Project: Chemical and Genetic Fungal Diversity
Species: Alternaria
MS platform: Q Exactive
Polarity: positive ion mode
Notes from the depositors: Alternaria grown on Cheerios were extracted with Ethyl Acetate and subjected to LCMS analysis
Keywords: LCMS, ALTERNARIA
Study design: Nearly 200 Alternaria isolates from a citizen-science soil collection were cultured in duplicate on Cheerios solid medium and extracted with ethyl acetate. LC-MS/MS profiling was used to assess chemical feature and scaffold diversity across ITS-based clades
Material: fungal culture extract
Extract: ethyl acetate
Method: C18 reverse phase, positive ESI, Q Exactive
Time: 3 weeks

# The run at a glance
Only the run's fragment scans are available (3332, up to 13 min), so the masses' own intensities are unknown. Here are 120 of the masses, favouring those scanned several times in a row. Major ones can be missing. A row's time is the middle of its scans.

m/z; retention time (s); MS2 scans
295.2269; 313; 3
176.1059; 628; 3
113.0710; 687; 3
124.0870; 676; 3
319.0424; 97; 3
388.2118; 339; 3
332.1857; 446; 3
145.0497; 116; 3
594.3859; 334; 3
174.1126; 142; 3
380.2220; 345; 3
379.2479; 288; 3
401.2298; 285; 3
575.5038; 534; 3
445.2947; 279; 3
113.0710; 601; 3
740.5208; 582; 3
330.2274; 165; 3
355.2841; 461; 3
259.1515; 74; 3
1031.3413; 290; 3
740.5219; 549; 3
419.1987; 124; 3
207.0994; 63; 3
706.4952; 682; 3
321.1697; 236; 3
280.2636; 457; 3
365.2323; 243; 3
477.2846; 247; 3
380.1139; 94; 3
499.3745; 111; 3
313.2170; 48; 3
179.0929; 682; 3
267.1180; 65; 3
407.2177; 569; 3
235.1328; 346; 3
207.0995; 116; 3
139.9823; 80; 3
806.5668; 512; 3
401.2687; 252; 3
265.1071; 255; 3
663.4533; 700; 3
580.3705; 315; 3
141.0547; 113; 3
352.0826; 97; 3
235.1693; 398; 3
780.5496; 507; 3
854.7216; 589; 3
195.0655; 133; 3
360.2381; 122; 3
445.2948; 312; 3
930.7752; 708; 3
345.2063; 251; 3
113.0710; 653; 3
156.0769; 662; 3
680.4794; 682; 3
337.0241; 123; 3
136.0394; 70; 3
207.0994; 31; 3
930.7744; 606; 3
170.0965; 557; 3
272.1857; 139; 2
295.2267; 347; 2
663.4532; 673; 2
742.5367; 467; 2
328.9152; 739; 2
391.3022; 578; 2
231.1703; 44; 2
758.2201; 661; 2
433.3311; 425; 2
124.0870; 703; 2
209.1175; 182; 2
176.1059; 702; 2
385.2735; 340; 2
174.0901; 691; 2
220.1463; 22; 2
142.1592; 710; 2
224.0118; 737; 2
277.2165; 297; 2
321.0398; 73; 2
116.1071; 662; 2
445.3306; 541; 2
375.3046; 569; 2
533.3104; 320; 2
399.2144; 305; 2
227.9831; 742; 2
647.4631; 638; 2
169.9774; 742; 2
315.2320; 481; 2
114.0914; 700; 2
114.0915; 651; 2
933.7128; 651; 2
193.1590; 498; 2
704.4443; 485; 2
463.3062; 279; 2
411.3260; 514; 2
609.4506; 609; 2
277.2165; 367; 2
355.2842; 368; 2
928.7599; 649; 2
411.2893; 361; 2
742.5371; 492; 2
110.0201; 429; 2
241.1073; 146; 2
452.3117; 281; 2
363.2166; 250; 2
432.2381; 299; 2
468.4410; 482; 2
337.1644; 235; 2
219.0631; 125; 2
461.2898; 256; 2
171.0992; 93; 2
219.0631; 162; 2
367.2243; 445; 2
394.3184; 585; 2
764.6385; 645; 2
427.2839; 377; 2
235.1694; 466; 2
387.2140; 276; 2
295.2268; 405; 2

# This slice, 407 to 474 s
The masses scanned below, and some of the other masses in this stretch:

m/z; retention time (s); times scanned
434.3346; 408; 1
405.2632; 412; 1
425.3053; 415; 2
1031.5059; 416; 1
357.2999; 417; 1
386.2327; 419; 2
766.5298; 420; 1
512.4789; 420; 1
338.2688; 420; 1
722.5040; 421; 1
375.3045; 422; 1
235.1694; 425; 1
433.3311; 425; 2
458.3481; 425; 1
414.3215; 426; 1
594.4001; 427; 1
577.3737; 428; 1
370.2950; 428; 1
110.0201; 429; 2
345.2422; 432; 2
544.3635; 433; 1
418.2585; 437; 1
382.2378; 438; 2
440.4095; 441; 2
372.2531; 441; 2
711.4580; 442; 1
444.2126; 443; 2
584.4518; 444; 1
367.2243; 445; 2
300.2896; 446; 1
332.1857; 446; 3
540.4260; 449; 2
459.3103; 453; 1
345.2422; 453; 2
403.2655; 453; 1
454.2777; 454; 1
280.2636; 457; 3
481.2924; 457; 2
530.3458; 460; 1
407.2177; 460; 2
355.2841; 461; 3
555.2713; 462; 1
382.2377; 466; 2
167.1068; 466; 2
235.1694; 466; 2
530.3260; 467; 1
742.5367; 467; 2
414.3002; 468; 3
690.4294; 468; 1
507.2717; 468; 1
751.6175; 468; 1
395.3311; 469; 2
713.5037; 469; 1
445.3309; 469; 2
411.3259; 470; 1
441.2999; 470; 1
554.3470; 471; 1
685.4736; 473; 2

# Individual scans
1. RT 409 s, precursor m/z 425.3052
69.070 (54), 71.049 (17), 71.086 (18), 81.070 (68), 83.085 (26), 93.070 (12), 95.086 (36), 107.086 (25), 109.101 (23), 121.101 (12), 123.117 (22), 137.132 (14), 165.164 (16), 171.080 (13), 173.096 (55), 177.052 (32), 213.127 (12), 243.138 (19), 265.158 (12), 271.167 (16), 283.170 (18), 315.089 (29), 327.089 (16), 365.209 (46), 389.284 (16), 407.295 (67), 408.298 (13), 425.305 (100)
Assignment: The ion is C28H41O3+. Confidence 0.99.
Annotated peaks:
- 69.070 C5H9+
- 71.049 C4H7O+
- 71.086 C5H11+
- 81.070 C6H9+
- 83.085 C6H11+
- 93.070 C7H9+
- 95.086 C7H11+
- 107.086 C8H11+
- 109.101 C8H13+
- 123.117 C9H15+
- 137.132 C10H17+
- 165.164 C12H21+
- 171.080 C12H11O+
- 173.096 C12H13O+
- 213.127 C15H17O+
- 243.138 C16H19O2+
- 265.158 C19H21O+
- 389.284 C28H37O+
- 407.295 C28H39O2+
- 425.305 C28H41O3+ precursor

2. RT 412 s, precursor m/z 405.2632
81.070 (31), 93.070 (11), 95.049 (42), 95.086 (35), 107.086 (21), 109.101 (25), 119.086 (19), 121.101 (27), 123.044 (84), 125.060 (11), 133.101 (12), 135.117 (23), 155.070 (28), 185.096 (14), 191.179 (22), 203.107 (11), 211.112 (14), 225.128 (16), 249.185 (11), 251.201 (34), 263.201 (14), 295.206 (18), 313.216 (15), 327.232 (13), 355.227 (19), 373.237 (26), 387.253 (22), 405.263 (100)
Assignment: C24H37O5+; most likely C24H36O5 as [M+H]+. No structure assigned. Confidence 0.80.
Annotated peaks:
- 81.070 C6H9+
- 93.070 C7H9+
- 95.049 C6H7O+
- 95.086 C7H11+
- 107.086 C8H11+
- 109.101 C8H13+
- 119.086 C9H11+
- 123.044 C7H7O2+
- 125.060 C7H9O2+
- 133.101 C10H13+
- 135.117 C10H15+
- 155.070 C8H11O3+
- 185.096 C13H13O+
- 191.179 C14H23+
- 203.107 C13H15O2+
- 211.112 C15H15O+
- 249.185 C16H25O2+
- 251.201 C16H27O2+
- 263.201 C17H27O2+
- 295.206 C21H27O+
- 313.216 C21H29O2+
- 327.232 C22H31O2+
- 355.227 C23H31O3+
- 373.237 C23H33O4+
- 387.253 C24H35O4+
- 405.263 C24H37O5+ precursor

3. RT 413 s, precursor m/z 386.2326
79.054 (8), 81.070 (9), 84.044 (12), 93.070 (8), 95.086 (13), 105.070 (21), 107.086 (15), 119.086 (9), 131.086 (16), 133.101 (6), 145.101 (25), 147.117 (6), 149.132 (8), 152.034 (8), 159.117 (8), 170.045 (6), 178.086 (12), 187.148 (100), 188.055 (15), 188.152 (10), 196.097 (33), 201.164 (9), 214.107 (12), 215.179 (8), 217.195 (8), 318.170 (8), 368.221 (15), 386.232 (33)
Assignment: Level 3: related to the [M+H]+ ion of a known compound, CC=CC=CC1C=CC2CC(C)CCC2C1(C)C(=O)c1c(O)[nH]c(C(C)O)c1O, with -CH2 (-14.0157 Da). Ion C23H32NO4+, neutral C23H31NO4. Likely change: one CH2 fewer (demethylated form or lower homolog). The formula is firmer than the structure.
Annotated peaks:
- 79.054 C6H7+
- 81.070 C6H9+
- 84.044 C4H6NO+
- 93.070 C7H9+
- 95.086 C7H11+
- 105.070 C8H9+
- 107.086 C8H11+
- 119.086 C9H11+
- 131.086 C10H11+
- 133.101 C10H13+
- 145.101 C11H13+
- 147.117 C11H15+
- 149.132 C11H17+
- 152.034 C7H6NO3+
- 159.117 C12H15+
- 170.045 C7H8NO4+
- 178.086 C10H12NO2+
- 187.148 C14H19+
- 196.097 C10H14NO3+
- 201.164 C15H21+
- 318.170 C18H24NO4+
- 386.232 C23H32NO4+ precursor

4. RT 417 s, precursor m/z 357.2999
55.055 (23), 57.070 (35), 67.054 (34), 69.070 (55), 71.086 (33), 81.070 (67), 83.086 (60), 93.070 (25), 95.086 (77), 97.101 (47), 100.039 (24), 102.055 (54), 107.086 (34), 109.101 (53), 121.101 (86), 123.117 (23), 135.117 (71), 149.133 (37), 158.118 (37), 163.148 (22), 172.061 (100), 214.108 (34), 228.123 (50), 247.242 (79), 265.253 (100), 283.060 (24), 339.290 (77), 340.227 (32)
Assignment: C21H41O4+; most likely C21H40O4 as [M+H]+. No structure assigned. Confidence 0.99. Class: Glycerolipids.
Annotated peaks:
- 55.055 C4H7+
- 57.070 C4H9+
- 67.054 C5H7+
- 69.070 C5H9+
- 71.086 C5H11+
- 81.070 C6H9+
- 83.086 C6H11+
- 93.070 C7H9+
- 95.086 C7H11+
- 97.101 C7H13+
- 107.086 C8H11+
- 109.101 C8H13+
- 123.117 C9H15+
- 135.117 C10H15+
- 149.133 C11H17+
- 163.148 C12H19+
- 247.242 C18H31+
- 265.253 C18H33O+
- 339.290 C21H39O3+

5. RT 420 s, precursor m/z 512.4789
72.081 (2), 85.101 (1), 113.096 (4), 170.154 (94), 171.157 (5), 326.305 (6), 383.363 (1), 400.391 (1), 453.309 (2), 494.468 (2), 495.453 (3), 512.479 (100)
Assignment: Best ion formula, uncertain: C30H62N3O3+. Confidence 0.67.
Annotated peaks:
- 113.096 C7H13O+
- 170.154 C10H20NO+
- 326.305 C20H40NO2+
- 512.479 C30H62N3O3+ precursor

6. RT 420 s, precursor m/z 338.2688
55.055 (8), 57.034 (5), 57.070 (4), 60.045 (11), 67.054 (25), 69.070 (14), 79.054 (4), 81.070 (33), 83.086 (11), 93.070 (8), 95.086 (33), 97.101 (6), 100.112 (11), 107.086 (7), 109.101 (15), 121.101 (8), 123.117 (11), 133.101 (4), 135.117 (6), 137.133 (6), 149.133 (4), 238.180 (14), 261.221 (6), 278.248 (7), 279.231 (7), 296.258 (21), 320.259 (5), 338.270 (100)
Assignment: The ion is C20H36NO3+. Confidence 1.00.
Annotated peaks:
- 55.055 C4H7+
- 57.034 C3H5O+
- 57.070 C4H9+
- 60.045 C2H6NO+
- 67.054 C5H7+
- 69.070 C5H9+
- 79.054 C6H7+
- 81.070 C6H9+
- 83.086 C6H11+
- 93.070 C7H9+
- 95.086 C7H11+
- 97.101 C7H13+
- 100.112 C6H14N+
- 107.086 C8H11+
- 109.101 C8H13+
- 123.117 C9H15+
- 133.101 C10H13+
- 135.117 C10H15+
- 137.133 C10H17+
- 149.133 C11H17+
- 238.180 C14H24NO2+
- 261.221 C18H29O+
- 278.248 C18H32NO+
- 296.258 C18H34NO2+
- 320.259 C20H34NO2+
- 338.270 C20H36NO3+ precursor

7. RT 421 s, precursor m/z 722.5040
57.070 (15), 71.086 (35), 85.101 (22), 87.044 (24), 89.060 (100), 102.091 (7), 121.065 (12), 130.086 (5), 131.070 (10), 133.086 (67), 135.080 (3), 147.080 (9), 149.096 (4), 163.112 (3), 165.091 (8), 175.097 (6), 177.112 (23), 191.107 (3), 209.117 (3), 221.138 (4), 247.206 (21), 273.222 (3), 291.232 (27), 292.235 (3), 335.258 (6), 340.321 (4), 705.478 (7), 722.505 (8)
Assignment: The ion is C37H72NO12+. Confidence 0.98.
Annotated peaks:
- 57.070 C4H9+
- 71.086 C5H11+
- 85.101 C6H13+
- 87.044 C4H7O2+
- 89.060 C4H9O2+
- 121.065 C8H9O+
- 131.070 C6H11O3+
- 133.086 C6H13O3+
- 147.080 C10H11O+
- 149.096 C10H13O+
- 165.091 C10H13O2+
- 175.097 C8H15O4+
- 177.112 C8H17O4+
- 221.138 C10H21O5+
- 247.206 C17H27O+
- 291.232 C19H31O2+
- 335.258 C21H35O3+
- 705.478 C37H69O12+
- 722.505 C37H72NO12+ precursor

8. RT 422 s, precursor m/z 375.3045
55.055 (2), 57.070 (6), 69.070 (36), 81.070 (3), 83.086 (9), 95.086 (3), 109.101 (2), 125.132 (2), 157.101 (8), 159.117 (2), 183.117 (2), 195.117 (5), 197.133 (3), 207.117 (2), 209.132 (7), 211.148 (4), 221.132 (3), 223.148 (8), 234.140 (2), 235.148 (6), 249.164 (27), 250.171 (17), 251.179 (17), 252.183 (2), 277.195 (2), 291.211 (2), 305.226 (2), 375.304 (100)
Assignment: The ion is C28H39+. Confidence 1.00.
Annotated peaks:
- 55.055 C4H7+
- 57.070 C4H9+
- 69.070 C5H9+
- 81.070 C6H9+
- 83.086 C6H11+
- 95.086 C7H11+
- 109.101 C8H13+
- 125.132 C9H17+
- 157.101 C12H13+
- 159.117 C12H15+
- 183.117 C14H15+
- 195.117 C15H15+
- 197.133 C15H17+
- 207.117 C16H15+
- 209.132 C16H17+
- 211.148 C16H19+
- 221.132 C17H17+
- 223.148 C17H19+
- 235.148 C18H19+
- 249.164 C19H21+
- 250.171 C19H22+•
- 251.179 C19H23+
- 277.195 C21H25+
- 291.211 C22H27+
- 305.226 C23H29+
- 375.304 C28H39+ precursor

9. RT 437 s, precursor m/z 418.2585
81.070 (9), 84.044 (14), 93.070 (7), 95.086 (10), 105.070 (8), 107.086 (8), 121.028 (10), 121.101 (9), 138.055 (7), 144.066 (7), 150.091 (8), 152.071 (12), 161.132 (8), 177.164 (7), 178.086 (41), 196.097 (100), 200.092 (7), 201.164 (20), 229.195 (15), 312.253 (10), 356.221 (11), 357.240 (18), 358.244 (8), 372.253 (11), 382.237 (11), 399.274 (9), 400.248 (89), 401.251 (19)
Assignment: Best ion formula, uncertain: C24H36NO5+. Confidence 0.52.
Annotated peaks:
- 81.070 C6H9+
- 84.044 C4H6NO+
- 93.070 C7H9+
- 95.086 C7H11+
- 105.070 C8H9+
- 107.086 C8H11+
- 121.028 C7H5O2+
- 138.055 C7H8NO2+
- 144.066 C6H10NO3+
- 150.091 C9H12NO+
- 152.071 C8H10NO2+
- 161.132 C12H17+
- 177.164 C13H21+
- 178.086 C10H12NO2+
- 196.097 C10H14NO3+
- 200.092 C9H14NO4+
- 201.164 C15H21+
- 229.195 C17H25+
- 356.221 C22H30NO3+
- 372.253 C23H34NO3+
- 382.237 C24H32NO3+
- 400.248 C24H34NO4+

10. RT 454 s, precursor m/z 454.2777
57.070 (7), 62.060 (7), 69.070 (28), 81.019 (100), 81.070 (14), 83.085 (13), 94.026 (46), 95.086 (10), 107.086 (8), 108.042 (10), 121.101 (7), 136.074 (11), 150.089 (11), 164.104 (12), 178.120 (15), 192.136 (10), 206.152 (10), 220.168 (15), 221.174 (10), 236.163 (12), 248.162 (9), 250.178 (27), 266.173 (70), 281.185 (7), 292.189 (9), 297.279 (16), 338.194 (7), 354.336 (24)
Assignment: Best ion formula, uncertain: C22H41NNaO7+. Confidence 0.59.
Annotated peaks:
- 57.070 C4H9+
- 62.060 C2H8NO+
- 69.070 C5H9+
- 81.070 C6H9+
- 83.085 C6H11+
- 94.026 C3H5NNaO+
- 95.086 C7H11+
- 107.086 C8H11+
- 108.042 C4H7NNaO+
- 136.074 C6H11NNaO+
- 150.089 C7H13NNaO+
- 164.104 C8H15NNaO+
- 178.120 C9H17NNaO+
- 192.136 C10H19NNaO+
- 206.152 C11H21NNaO+
- 220.168 C12H23NNaO+
- 221.174 C11H25O4+
- 236.163 C12H23NNaO2+
- 248.162 C13H23NNaO2+
- 250.178 C13H25NNaO2+
- 266.173 C13H25NNaO3+
- 292.189 C15H27NNaO3+
- 297.279 C19H37O2+
- 338.194 C16H29NNaO5+

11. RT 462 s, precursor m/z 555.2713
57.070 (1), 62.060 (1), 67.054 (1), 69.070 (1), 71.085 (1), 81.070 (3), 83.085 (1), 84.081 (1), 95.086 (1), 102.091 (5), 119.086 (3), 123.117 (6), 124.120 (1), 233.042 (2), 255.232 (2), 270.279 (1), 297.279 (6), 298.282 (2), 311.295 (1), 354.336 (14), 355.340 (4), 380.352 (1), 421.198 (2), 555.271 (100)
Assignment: Fragments with one fitting formula: 123.117 C9H15+, 119.086 C9H11+, 102.091 C5H12NO+, 95.086 C7H11+, 84.081 C5H10N+, 81.070 C6H9+, 69.070 C5H9+, 67.054 C5H7+, 62.060 C2H8NO+.

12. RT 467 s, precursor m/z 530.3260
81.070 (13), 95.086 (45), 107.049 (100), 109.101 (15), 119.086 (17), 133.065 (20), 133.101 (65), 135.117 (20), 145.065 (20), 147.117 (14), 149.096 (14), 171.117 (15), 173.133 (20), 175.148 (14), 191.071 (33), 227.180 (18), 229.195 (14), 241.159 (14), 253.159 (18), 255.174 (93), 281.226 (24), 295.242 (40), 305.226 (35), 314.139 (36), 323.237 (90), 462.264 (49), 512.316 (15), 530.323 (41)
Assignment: C34H44NO4+; most likely C34H43NO4 as [M+H]+. No structure assigned. Confidence 0.80.
Annotated peaks:
- 81.070 C6H9+
- 95.086 C7H11+
- 107.049 C7H7O+
- 109.101 C8H13+
- 119.086 C9H11+
- 133.065 C9H9O+
- 133.101 C10H13+
- 135.117 C10H15+
- 145.065 C10H9O+
- 147.117 C11H15+
- 149.096 C10H13O+
- 171.117 C13H15+
- 173.133 C13H17+
- 175.148 C13H19+
- 191.071 C11H11O3+
- 227.180 C17H23+
- 229.195 C17H25+
- 241.159 C17H21O+
- 253.159 C18H21O+
- 255.174 C18H23O+
- 281.226 C21H29+
- 295.242 C22H31+
- 305.226 C23H29+
- 314.139 C18H20NO4+
- 323.237 C23H31O+
- 462.264 C29H36NO4+
- 512.316 C34H42NO3+
- 530.323 C34H44NO4+ precursor

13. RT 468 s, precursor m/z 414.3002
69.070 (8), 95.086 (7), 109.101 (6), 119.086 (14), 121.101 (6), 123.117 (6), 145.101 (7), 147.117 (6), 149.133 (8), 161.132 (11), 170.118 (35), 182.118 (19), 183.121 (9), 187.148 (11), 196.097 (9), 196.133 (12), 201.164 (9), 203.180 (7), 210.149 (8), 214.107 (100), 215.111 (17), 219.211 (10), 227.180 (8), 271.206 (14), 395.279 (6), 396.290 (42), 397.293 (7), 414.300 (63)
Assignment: C26H40NO3+; most likely C26H39NO3 as [M+H]+. No structure assigned. Confidence 0.99.
Annotated peaks:
- 69.070 C5H9+
- 95.086 C7H11+
- 109.101 C8H13+
- 119.086 C9H11+
- 123.117 C9H15+
- 145.101 C11H13+
- 147.117 C11H15+
- 149.133 C11H17+
- 161.132 C12H17+
- 170.118 C9H16NO2+
- 182.118 C10H16NO2+
- 187.148 C14H19+
- 196.097 C10H14NO3+
- 196.133 C11H18NO2+
- 201.164 C15H21+
- 203.180 C15H23+
- 210.149 C12H20NO2+
- 219.211 C16H27+
- 227.180 C17H23+
- 271.206 C19H27O+
- 396.290 C26H38NO2+
- 414.300 C26H40NO3+ precursor
Structure candidates for C26H39NO3 [M+H]+, most likely first:
- CC=C(C)C1C=CC2CC(C)CC(C)C2C1C(O)=C1C(=O)C(C(C)CC)N(C)C1=O, p=0.28
- Trichobotrysin E, CC=C(C)C1C(C)=CC2CCCC(C)C2C1C(O)=C1C(=O)C(C(C)CC)N(C)C1=O, p=0.17
- other, p=0.55

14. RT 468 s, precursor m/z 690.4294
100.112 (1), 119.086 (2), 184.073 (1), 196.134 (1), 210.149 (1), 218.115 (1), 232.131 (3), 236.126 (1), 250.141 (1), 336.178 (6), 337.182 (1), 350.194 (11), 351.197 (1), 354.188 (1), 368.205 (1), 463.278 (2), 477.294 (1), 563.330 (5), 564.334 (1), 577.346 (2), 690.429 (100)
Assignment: C35H61N3NaO9+; most likely C35H61N3O9 as [M+Na]+. No structure assigned. Confidence 0.91. Class: Peptidomimetics.
Annotated peaks:
- 100.112 C6H14N+
- 119.086 C9H11+
- 196.134 C11H18NO2+
- 210.149 C12H20NO2+
- 218.115 C11H17NNaO2+
- 232.131 C12H19NNaO2+
- 236.126 C11H19NNaO3+
- 250.141 C12H21NNaO3+
- 336.178 C16H27NNaO5+
- 350.194 C17H29NNaO5+
- 368.205 C17H31NNaO6+
- 463.278 C23H40N2NaO6+
- 477.294 C24H42N2NaO6+
- 563.330 C28H48N2NaO8+
- 577.346 C29H50N2NaO8+
- 690.429 C35H61N3NaO9+ precursor

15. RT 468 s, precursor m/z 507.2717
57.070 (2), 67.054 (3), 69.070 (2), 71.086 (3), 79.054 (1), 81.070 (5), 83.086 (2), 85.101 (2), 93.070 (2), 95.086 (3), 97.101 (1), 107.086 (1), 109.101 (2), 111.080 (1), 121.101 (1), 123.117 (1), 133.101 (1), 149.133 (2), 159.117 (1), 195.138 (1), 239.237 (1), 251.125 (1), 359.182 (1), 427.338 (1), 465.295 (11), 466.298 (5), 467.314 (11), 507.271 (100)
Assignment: Best ion formula, uncertain: C29H40NaO6+. Another ion of the same compound would help confirm this. Confidence 0.84.
Annotated peaks:
- 57.070 C4H9+
- 67.054 C5H7+
- 69.070 C5H9+
- 71.086 C5H11+
- 79.054 C6H7+
- 81.070 C6H9+
- 83.086 C6H11+
- 85.101 C6H13+
- 93.070 C7H9+
- 95.086 C7H11+
- 97.101 C7H13+
- 107.086 C8H11+
- 109.101 C8H13+
- 111.080 C7H11O+
- 123.117 C9H15+
- 133.101 C10H13+
- 149.133 C11H17+
- 159.117 C12H15+
- 195.138 C12H19O2+
- 239.237 C16H31O+
- 251.125 C12H20NaO4+
- 359.182 C19H28NaO5+
- 507.271 C29H40NaO6+ precursor

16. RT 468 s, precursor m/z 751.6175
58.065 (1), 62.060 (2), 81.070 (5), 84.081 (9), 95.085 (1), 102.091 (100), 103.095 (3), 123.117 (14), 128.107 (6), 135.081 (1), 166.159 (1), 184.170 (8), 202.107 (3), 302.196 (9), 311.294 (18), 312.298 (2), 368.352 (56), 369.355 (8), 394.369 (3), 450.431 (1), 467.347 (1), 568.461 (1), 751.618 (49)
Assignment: Fragments with one fitting formula: 128.107 C7H14NO+, 123.117 C9H15+, 102.091 C5H12NO+, 84.081 C5H10N+.

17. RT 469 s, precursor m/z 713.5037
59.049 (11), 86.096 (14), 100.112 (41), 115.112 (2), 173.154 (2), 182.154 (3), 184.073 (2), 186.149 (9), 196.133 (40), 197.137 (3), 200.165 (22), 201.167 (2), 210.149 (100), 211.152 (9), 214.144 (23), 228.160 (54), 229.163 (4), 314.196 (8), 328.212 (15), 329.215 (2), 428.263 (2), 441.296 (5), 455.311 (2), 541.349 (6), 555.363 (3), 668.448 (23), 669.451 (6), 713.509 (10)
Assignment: Mass differences fit C2H7N to 668.448. Fragments with one fitting formula: 100.112 C6H14N+, 86.096 C5H12N+, 59.049 C3H7O+.

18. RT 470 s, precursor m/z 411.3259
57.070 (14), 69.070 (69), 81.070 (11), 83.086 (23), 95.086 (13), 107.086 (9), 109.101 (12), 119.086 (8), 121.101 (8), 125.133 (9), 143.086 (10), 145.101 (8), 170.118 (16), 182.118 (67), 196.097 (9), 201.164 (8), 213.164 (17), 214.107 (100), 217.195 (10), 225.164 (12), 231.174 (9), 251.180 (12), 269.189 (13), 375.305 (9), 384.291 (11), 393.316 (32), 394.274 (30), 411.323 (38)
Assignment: The ion is C28H43O2+. A better scan would help confirm this. Confidence 0.92.
Annotated peaks:
- 57.070 C4H9+
- 69.070 C5H9+
- 81.070 C6H9+
- 83.086 C6H11+
- 95.086 C7H11+
- 107.086 C8H11+
- 109.101 C8H13+
- 119.086 C9H11+
- 125.133 C9H17+
- 143.086 C11H11+
- 145.101 C11H13+
- 201.164 C15H21+
- 213.164 C16H21+
- 217.195 C16H25+
- 225.164 C17H21+
- 231.174 C16H23O+
- 251.180 C19H23+
- 269.189 C19H25O+
- 375.305 C28H39+
- 393.316 C28H41O+
- 411.323 C28H43O2+ precursor

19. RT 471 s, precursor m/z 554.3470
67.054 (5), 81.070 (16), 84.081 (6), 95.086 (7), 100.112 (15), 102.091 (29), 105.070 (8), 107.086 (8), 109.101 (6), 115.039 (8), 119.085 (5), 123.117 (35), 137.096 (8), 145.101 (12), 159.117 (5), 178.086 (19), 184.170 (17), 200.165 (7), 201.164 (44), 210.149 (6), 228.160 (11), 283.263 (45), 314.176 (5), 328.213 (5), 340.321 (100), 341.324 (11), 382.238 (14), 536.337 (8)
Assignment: Best ion formula, uncertain: C33H48NO6+. Confidence 0.57.
Annotated peaks:
- 67.054 C5H7+
- 81.070 C6H9+
- 84.081 C5H10N+
- 95.086 C7H11+
- 100.112 C6H14N+
- 102.091 C5H12NO+
- 105.070 C8H9+
- 107.086 C8H11+
- 109.101 C8H13+
- 115.039 C5H7O3+
- 119.085 C9H11+
- 123.117 C9H15+
- 137.096 C9H13O+
- 145.101 C11H13+
- 159.117 C12H15+
- 178.086 C10H12NO2+
- 184.170 C11H22NO+
- 200.165 C11H22NO2+
- 201.164 C15H21+
- 210.149 C12H20NO2+
- 228.160 C12H22NO3+
- 283.263 C18H35O2+
- 314.176 C19H24NO3+
- 328.213 C17H30NO5+
- 340.321 C21H42NO2+
- 382.238 C24H32NO3+
- 536.337 C33H46NO5+

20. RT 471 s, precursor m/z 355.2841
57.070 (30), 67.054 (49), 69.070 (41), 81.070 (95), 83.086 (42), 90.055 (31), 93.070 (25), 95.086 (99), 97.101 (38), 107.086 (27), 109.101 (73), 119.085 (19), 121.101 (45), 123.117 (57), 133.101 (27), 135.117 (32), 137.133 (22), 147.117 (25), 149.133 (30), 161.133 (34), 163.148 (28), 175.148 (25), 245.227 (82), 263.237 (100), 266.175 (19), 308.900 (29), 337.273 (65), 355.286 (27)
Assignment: C21H39O4+; most likely C21H38O4 as [M+H]+. No structure assigned. Confidence 0.96.
Annotated peaks:
- 57.070 C4H9+
- 67.054 C5H7+
- 69.070 C5H9+
- 81.070 C6H9+
- 83.086 C6H11+
- 93.070 C7H9+
- 95.086 C7H11+
- 97.101 C7H13+
- 107.086 C8H11+
- 109.101 C8H13+
- 119.085 C9H11+
- 123.117 C9H15+
- 133.101 C10H13+
- 135.117 C10H15+
- 137.133 C10H17+
- 147.117 C11H15+
- 149.133 C11H17+
- 161.133 C12H17+
- 163.148 C12H19+
- 175.148 C13H19+
- 245.227 C18H29+
- 263.237 C18H31O+
- 337.273 C21H37O3+
- 355.286 C21H39O4+ precursor

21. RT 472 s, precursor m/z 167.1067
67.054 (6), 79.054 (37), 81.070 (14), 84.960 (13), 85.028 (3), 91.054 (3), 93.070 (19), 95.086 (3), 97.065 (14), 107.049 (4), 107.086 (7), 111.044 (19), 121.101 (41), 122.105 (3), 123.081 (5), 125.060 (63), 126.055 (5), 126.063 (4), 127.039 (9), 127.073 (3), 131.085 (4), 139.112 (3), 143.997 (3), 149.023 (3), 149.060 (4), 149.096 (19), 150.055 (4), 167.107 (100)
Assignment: C10H15O2+; most likely C10H14O2 as [M+H]+. No structure assigned. Confidence 0.74.
Annotated peaks:
- 67.054 C5H7+
- 79.054 C6H7+
- 81.070 C6H9+
- 85.028 C4H5O2+
- 91.054 C7H7+
- 93.070 C7H9+
- 95.086 C7H11+
- 97.065 C6H9O+
- 107.049 C7H7O+
- 107.086 C8H11+
- 111.044 C6H7O2+
- 123.081 C8H11O+
- 125.060 C7H9O2+
- 131.085 C10H11+
- 139.112 C9H15O+
- 149.096 C10H13O+
- 167.107 C10H15O2+ precursor
Structure candidates for C10H14O2 [M+H]+, most likely first:
- Perillic acid, C=C(C)C1CC=C(C(=O)O)CC1, p=0.20
- myrtenic acid, CC1(C)C2CC=C(C(=O)O)C1C2, p=0.06
- other, p=0.74

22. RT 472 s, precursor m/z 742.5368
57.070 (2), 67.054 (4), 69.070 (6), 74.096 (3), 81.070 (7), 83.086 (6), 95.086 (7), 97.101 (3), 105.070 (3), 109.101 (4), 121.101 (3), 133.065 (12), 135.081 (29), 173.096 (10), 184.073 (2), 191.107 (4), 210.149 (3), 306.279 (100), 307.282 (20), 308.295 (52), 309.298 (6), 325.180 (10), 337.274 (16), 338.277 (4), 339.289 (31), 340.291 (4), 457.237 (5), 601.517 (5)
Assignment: [M+H]+ of C41H76NO8P; a weak lead is LNAPE 18:1/N-18:2, CCCCCC=CCC=CCCCCCCCC(=O)NCCOP(=O)(O)OCC(O)COC(=O)CCCCCCCC=CCCCCCCCC or something close to it. Confidence 0.54. Class: Glycerophospholipids.
Annotated peaks:
- 67.054 C5H7+
- 69.070 C5H9+
- 81.070 C6H9+
- 83.086 C6H11+
- 95.086 C7H11+
- 109.101 C8H13+
- 133.065 C9H9O+
- 135.081 C9H11O+
- 173.096 C12H13O+
- 306.279 C20H36NO+
- 308.295 C20H38NO+
- 325.180 C21H25O3+
- 337.274 C21H37O3+
- 339.289 C21H39O3+
- 601.517 C39H69O4+

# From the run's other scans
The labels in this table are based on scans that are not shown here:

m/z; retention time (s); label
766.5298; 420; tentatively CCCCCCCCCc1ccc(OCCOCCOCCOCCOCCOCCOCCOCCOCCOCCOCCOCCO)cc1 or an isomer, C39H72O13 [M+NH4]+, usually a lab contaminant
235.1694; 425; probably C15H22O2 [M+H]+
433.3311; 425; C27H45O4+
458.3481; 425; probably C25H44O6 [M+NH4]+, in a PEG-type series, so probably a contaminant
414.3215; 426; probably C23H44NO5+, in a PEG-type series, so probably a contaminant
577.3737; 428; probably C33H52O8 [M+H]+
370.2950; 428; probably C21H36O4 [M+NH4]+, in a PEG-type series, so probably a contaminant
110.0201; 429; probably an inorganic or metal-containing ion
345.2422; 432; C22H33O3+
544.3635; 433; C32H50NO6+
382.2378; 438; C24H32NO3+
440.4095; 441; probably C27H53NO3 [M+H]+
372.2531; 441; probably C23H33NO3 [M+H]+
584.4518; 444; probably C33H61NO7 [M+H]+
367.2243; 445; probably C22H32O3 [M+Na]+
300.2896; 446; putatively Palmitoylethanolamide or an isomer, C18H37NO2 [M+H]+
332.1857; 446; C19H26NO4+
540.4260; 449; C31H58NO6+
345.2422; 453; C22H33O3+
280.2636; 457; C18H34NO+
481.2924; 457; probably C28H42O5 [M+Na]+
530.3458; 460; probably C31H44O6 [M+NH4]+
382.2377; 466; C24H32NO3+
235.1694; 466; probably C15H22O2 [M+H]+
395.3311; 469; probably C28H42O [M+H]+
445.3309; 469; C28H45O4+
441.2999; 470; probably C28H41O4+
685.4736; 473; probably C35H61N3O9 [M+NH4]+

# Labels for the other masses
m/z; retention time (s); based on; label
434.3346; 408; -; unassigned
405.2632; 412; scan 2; probably C24H36O5 [M+H]+
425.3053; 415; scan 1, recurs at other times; C28H41O3+ (perhaps background, or a peak's tail)
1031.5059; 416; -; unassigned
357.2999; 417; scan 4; probably C21H40O4 [M+H]+
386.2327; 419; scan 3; probably C23H31NO4 [M+H]+
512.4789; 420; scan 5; tentatively C30H62N3O3+
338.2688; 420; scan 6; C20H36NO3+
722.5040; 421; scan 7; C37H72NO12+
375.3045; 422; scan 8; C28H39+
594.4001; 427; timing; probably [M+NH4]+ of the molecule that gives 577.3737 (C33H52O8)
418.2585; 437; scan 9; tentatively C24H36NO5+
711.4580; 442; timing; probably [2M+Na]+ of the molecule that gives 367.2243 (C22H32O3)
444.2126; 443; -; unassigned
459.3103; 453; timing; probably [M+H]+ of the molecule that gives 481.2924 (C28H42O5)
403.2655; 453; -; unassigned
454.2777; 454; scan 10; tentatively C22H41NNaO7+
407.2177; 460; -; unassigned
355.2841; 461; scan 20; probably C21H38O4 [M+H]+
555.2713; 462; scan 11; unassigned
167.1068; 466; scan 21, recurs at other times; probably C10H14O2 [M+H]+ (perhaps background, or a peak's tail)
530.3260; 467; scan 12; probably C34H43NO4 [M+H]+
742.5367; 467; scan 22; tentatively LNAPE 18:1/N-18:2 or an isomer, C41H76NO8P [M+H]+
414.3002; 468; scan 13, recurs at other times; probably C26H39NO3 [M+H]+ (perhaps background, or a peak's tail)
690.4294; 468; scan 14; probably C35H61N3O9 [M+Na]+
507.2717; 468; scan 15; tentatively C29H40NaO6+
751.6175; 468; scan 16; unassigned
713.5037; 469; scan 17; unassigned
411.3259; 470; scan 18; probably C28H43O2+
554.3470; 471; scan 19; tentatively C33H48NO6+

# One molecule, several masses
- At 428 s, 2 masses probably come from one molecule, C33H52O8: 577.3737 [M+H]+ and 594.4001 [M+NH4]+.
- At 445 s, 2 masses probably come from one molecule, C22H32O3: 367.2243 [M+Na]+ and 711.4580 [2M+Na]+.
- At 457 s, 2 masses probably come from one molecule, C28H42O5: 481.2924 [M+Na]+ and 459.3103 [M+H]+.